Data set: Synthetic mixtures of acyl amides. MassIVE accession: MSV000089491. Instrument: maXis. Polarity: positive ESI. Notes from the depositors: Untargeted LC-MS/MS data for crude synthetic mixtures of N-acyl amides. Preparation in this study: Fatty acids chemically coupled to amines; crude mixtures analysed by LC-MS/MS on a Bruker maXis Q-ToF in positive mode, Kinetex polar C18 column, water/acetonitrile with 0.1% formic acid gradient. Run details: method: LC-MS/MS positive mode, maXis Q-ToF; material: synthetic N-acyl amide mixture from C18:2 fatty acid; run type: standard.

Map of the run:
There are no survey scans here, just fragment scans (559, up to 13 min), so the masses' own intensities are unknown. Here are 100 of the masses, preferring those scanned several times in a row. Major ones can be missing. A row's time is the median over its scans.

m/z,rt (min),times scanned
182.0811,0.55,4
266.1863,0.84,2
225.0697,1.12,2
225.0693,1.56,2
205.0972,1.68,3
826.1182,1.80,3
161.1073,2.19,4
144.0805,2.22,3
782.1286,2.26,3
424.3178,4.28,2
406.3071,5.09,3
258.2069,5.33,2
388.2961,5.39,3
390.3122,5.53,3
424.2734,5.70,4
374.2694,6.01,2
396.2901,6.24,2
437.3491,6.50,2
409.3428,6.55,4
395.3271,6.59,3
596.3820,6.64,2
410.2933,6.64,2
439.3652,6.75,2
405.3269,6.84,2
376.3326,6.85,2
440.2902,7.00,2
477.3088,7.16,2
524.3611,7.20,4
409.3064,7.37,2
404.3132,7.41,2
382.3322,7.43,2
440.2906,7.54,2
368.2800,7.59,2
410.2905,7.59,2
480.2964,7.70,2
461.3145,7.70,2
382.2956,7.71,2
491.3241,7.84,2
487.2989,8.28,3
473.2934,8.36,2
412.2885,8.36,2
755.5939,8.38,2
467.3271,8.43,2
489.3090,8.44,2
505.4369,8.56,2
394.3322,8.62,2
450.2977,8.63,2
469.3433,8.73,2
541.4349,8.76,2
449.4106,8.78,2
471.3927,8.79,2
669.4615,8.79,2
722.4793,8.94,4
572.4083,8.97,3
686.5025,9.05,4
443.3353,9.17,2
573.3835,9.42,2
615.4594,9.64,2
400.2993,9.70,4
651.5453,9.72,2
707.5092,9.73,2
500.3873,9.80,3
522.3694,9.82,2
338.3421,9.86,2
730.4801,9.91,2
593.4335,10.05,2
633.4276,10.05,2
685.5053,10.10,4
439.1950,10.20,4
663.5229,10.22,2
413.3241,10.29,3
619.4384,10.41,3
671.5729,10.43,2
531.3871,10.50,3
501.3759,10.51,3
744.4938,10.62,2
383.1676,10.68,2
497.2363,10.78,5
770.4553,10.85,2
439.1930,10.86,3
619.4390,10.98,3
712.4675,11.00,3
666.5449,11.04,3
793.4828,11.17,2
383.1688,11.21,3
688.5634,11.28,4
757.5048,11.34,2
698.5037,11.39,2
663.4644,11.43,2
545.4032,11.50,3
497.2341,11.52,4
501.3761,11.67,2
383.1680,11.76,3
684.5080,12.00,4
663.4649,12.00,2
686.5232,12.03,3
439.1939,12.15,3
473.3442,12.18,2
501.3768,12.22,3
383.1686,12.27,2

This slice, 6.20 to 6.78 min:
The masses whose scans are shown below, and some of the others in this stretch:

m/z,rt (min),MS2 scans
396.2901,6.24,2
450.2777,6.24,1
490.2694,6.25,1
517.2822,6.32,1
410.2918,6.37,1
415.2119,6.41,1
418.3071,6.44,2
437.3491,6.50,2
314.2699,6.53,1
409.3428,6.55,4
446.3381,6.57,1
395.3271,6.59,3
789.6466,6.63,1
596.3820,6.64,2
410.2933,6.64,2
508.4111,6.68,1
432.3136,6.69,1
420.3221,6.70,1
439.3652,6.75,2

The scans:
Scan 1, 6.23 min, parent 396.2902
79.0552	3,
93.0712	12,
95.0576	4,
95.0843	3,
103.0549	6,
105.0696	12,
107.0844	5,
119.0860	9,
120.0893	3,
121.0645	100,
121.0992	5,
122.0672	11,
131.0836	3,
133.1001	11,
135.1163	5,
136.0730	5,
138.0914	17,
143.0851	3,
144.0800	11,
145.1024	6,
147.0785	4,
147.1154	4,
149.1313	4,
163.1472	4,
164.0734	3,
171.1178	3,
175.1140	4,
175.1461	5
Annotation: Fragments with one fitting formula: 144.0800 C10H10N+, 138.0914 C8H12NO+, 121.0645 C8H9O+, 119.0860 C9H11+, 105.0696 C8H9+. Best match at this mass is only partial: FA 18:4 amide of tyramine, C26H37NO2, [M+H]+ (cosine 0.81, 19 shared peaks).

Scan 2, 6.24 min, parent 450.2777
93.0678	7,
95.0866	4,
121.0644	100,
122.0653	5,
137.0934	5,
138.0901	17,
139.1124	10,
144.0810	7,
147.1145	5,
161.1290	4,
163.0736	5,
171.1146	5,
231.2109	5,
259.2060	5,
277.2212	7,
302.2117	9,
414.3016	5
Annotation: Fragments with one fitting formula: 144.0810 C10H10N+, 121.0644 C8H9O+.

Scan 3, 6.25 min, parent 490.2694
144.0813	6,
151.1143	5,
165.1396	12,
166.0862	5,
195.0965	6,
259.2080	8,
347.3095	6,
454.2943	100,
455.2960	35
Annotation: Best ion formula, uncertain: C26H42ClNNaO4+.

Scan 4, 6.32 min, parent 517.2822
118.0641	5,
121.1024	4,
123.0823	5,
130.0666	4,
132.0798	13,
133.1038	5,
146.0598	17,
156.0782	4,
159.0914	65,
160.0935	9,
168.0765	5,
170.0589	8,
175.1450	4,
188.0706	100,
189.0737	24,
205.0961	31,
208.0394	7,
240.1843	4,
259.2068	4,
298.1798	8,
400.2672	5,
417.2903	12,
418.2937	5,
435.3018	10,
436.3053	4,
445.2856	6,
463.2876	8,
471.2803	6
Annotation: Ion C30H37N4O4+, likely [M+H]+ of C30H36N4O4; structure open. Class: Carboxylic acids and derivatives.
Ranked candidates for C30H36N4O4 [M+H]+: CCCCCCCC(=O)NC(Cc1c[nH]c2ccccc12)C(=O)NC(Cc1c[nH]c2ccccc12)C(=O)O (in silico), p=0.20 | not listed, p=0.80
Peak formulas, by exact mass: 118.0641 C8H8N+ | 132.0798 C9H10N+ | 146.0598 C9H8NO+ | 159.0914 C10H11N2+ | 168.0765 C7H10N3O2+ | 170.0589 C11H8NO+ | 188.0706 C11H10NO2+ | 205.0961 C11H13N2O2+ | 298.1798 C19H24NO2+ | 417.2903 C28H37N2O+ loss of C2N2O3 | 445.2856 C29H37N2O2+ loss of CN2O2

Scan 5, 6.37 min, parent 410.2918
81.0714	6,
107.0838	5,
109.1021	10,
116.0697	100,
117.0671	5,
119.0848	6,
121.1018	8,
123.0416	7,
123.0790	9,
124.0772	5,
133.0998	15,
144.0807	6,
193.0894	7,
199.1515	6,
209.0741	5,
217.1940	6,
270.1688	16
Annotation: Fragments with one fitting formula: 144.0807 C10H10N+, 119.0848 C9H11+.

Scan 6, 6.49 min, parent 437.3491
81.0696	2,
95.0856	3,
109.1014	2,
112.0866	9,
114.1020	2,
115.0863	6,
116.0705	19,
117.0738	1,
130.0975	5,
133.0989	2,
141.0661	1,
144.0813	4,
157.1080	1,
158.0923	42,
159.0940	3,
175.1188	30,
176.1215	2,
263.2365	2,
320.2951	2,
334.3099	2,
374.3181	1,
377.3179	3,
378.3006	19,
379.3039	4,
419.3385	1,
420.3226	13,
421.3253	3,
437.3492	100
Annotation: Tentatively the lipid FA 18:2 amide of arginine (C24H44N4O3, [M+H]+).
Peak formulas, by exact mass: 81.0696 C6H9+ | 95.0856 C7H11+ | 112.0866 C5H10N3+ | 114.1020 C5H12N3+ | 115.0863 C5H11N2O+ | 116.0705 C5H10NO2+ | 130.0975 C5H12N3O+ | 144.0813 C10H10N+ | 158.0923 C6H12N3O2+ | 175.1188 C6H15N4O2+ | 320.2951 C21H38NO+ | 334.3099 C22H40NO+ | 378.3006 C23H40NO3+ loss of CH5N3 | 420.3226 C24H42N3O3+ loss of NH3 | 437.3492 precursor

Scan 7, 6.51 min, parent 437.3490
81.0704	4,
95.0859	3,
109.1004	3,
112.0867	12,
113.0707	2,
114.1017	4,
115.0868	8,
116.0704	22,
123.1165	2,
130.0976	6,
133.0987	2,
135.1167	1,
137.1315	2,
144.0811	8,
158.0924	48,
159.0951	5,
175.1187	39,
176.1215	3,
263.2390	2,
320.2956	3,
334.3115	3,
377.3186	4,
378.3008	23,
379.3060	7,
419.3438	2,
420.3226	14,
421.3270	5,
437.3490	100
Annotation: Tentatively the lipid FA 18:2 amide of arginine (C24H44N4O3, [M+H]+).
Peak formulas, by exact mass: 81.0704 C6H9+ | 95.0859 C7H11+ | 109.1004 C8H13+ | 112.0867 C5H10N3+ | 113.0707 C5H9N2O+ | 114.1017 C5H12N3+ | 115.0868 C5H11N2O+ | 116.0704 C5H10NO2+ | 130.0976 C5H12N3O+ | 144.0811 C10H10N+ | 158.0924 C6H12N3O2+ | 175.1187 C6H15N4O2+ | 320.2956 C21H38NO+ | 378.3008 C23H40NO3+ loss of CH5N3 | 420.3226 C24H42N3O3+ loss of NH3 | 437.3490 precursor

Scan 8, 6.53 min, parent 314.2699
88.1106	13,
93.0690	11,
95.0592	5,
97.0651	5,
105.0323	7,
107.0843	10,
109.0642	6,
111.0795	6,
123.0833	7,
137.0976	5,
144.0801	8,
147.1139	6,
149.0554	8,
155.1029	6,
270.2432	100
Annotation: Best ion formula, uncertain: C18H36NO3+.
Peak formulas, by exact mass: 93.0690 C7H9+ | 97.0651 C6H9O+ | 109.0642 C7H9O+ | 111.0795 C7H11O+ | 270.2432 C16H32NO2+ loss of C2H4O

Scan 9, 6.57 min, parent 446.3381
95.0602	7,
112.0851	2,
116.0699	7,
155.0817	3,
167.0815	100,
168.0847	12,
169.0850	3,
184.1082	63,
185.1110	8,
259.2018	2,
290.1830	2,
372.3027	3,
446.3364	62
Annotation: Ion C26H44N3O3+, likely [M+H]+ of C26H43N3O3; structure open. A better scan would help confirm this.
Ranked candidates for C26H43N3O3 [M+H]+: His-C20:2, CCCCCC=CCC=CCCCCCCCCCC(=O)NC(Cc1ncc[nH]1)C(=O)O, p=0.11 | not listed, p=0.89
Peak formulas, by exact mass: 95.0602 C5H7N2+ | 116.0699 C5H10NO2+ | 167.0815 C8H11N2O2+ | 184.1082 C8H14N3O2+ | 446.3364 precursor

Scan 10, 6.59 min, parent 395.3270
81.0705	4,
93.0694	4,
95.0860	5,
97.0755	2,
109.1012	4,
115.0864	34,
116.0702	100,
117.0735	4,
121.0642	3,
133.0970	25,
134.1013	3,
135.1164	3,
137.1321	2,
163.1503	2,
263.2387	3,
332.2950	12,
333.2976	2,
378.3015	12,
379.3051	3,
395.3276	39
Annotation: Composition C23H43N2O3+; not identified further.
Peak formulas, by exact mass: 95.0860 C7H11+ | 109.1012 C8H13+ | 115.0864 C5H11N2O+ | 116.0702 C5H10NO2+ | 133.0970 C5H13N2O2+ | 332.2950 C22H38NO+ loss of CH5NO2 | 395.3276 precursor

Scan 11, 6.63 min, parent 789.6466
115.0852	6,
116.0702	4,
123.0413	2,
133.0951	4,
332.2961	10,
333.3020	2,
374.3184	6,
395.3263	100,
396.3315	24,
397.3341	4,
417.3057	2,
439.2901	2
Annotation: Ion C46H85N4O6+, likely [2M+H]+ of C23H42N2O3; structure open. This ion alone may not settle the call.
Peak formulas, by exact mass: 395.3263 C23H43N2O3+

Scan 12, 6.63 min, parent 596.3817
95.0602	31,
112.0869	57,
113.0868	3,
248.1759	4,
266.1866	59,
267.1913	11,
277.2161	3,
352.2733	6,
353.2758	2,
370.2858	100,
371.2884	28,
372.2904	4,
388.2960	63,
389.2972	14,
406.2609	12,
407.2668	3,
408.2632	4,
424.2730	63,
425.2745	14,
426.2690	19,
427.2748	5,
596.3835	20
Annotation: Fragments with one fitting formula: 112.0869 C5H10N3+, 95.0602 C5H7N2+.

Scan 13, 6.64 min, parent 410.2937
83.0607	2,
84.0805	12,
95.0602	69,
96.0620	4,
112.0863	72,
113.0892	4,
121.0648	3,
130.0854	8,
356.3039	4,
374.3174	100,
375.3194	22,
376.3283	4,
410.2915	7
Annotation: Fragments with one fitting formula: 112.0863 C5H10N3+, 95.0602 C5H7N2+, 84.0805 C5H10N+.

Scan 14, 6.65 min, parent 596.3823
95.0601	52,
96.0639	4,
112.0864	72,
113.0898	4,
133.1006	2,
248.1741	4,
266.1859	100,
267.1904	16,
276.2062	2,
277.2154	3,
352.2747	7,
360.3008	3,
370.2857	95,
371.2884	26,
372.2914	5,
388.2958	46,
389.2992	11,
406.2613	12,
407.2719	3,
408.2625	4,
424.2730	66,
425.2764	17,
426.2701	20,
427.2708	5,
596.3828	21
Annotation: Fragments with one fitting formula: 112.0864 C5H10N3+, 95.0601 C5H7N2+.

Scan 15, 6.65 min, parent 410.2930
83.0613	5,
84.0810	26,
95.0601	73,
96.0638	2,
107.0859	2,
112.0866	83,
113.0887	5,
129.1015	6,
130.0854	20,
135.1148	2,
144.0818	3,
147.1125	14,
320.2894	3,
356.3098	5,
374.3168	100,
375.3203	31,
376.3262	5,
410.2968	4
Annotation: Fragments with one fitting formula: 147.1125 C6H15N2O2+, 112.0866 C5H10N3+, 95.0601 C5H7N2+, 84.0810 C5H10N+. Possible markers: 84.0810 (lysine or pipecolate immonium).

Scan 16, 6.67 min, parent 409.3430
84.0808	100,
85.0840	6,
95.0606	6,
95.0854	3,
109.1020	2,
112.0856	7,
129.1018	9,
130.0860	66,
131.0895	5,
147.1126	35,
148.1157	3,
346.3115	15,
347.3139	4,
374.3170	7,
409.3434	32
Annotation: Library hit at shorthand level: FA 18:2 amide of lysine | C24H44N2O3 | [M+H]+. (N-acyl amide).
Peak formulas, by exact mass: 84.0808 C5H10N+ | 95.0606 C5H7N2+ | 95.0854 C7H11+ | 129.1018 C6H13N2O+ | 130.0860 C6H12NO2+ | 147.1126 C6H15N2O2+ | 409.3434 precursor

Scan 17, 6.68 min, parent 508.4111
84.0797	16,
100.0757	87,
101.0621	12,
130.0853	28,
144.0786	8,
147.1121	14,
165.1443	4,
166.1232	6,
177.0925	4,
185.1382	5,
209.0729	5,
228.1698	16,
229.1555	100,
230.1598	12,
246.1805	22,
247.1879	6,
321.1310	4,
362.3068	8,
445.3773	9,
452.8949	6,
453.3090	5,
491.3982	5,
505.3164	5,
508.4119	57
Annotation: Best ion formula, uncertain: C29H54N3O4+.
Peak formulas, by exact mass: 84.0797 C5H10N+ | 100.0757 C5H10NO+ | 130.0853 C6H12NO2+ | 147.1121 C6H15N2O2+ | 166.1232 C10H16NO+ | 228.1698 C11H22N3O2+ | 246.1805 C11H24N3O3+ | 445.3773 C28H49N2O2+ loss of CH5NO2 | 508.4119 precursor

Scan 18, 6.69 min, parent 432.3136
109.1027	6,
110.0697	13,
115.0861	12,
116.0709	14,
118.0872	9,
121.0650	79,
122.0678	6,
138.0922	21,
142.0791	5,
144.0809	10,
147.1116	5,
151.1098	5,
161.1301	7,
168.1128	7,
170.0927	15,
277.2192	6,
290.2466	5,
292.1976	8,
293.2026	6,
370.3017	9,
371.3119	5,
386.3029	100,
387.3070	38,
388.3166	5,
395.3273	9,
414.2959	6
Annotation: Fragments with one fitting formula: 168.1128 C8H14N3O+, 144.0809 C10H10N+, 121.0650 C8H9O+, 116.0709 C5H10NO2+, 115.0861 C5H11N2O+.

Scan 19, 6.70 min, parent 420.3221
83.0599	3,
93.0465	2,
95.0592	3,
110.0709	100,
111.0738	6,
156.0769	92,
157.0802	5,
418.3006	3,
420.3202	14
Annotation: Tentatively the lipid FA 18:1 amide of histidine (C24H41N3O3, [M+H]+).
Peak formulas, by exact mass: 110.0709 C5H8N3+ | 156.0769 C6H10N3O2+ | 420.3202 precursor

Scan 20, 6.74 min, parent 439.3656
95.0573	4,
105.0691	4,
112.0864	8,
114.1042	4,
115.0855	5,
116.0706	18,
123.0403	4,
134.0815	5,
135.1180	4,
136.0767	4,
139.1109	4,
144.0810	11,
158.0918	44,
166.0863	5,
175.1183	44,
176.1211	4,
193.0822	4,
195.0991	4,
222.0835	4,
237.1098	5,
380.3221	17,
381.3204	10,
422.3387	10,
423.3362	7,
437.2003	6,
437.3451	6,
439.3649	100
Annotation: Ion C24H47N4O3+, likely [M+H]+ of C24H46N4O3; structure open.
Peak formulas, by exact mass: 105.0691 C8H9+ | 112.0864 C5H10N3+ | 115.0855 C5H11N2O+ | 116.0706 C5H10NO2+ | 134.0815 C5H12NO3+ | 139.1109 C9H15O+ | 144.0810 C10H10N+ | 158.0918 C6H12N3O2+ | 166.0863 C9H12NO2+ | 175.1183 C6H15N4O2+ | 381.3204 C21H41N4O2+ loss of C3H6O | 422.3387 C24H44N3O3+ loss of NH3 | 439.3649 precursor

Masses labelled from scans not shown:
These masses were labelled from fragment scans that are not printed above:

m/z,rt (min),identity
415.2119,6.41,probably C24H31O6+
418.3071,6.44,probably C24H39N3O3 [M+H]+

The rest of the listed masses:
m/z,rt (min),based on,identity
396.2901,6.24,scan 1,unknown
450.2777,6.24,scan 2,unknown
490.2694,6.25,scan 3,tentatively C26H42ClNNaO4+
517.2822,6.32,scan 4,probably C30H36N4O4 [M+H]+
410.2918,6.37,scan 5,unknown
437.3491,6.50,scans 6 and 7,"tentatively FA 18:2 amide of arginine, C24H44N4O3 [M+H]+"
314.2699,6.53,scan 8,tentatively C18H36NO3+
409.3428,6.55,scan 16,"putatively FA 18:2 amide of lysine, C24H44N2O3 [M+H]+"
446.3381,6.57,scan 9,probably C26H43N3O3 [M+H]+
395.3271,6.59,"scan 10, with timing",probably [M+H]+ of the molecule that gives 789.6466 (C23H42N2O3)
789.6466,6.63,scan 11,probably C23H42N2O3 [2M+H]+
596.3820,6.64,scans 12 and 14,unknown
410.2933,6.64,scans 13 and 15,unknown
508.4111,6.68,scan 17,tentatively C29H54N3O4+
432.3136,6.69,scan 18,unknown
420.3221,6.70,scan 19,"tentatively FA 18:1 amide of histidine, C24H41N3O3 [M+H]+"
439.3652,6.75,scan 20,probably C24H46N4O3 [M+H]+

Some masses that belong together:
- At 6.63 min, 2 masses probably come from one molecule, C23H42N2O3: 789.6466 [2M+H]+ and 395.3271 [M+H]+.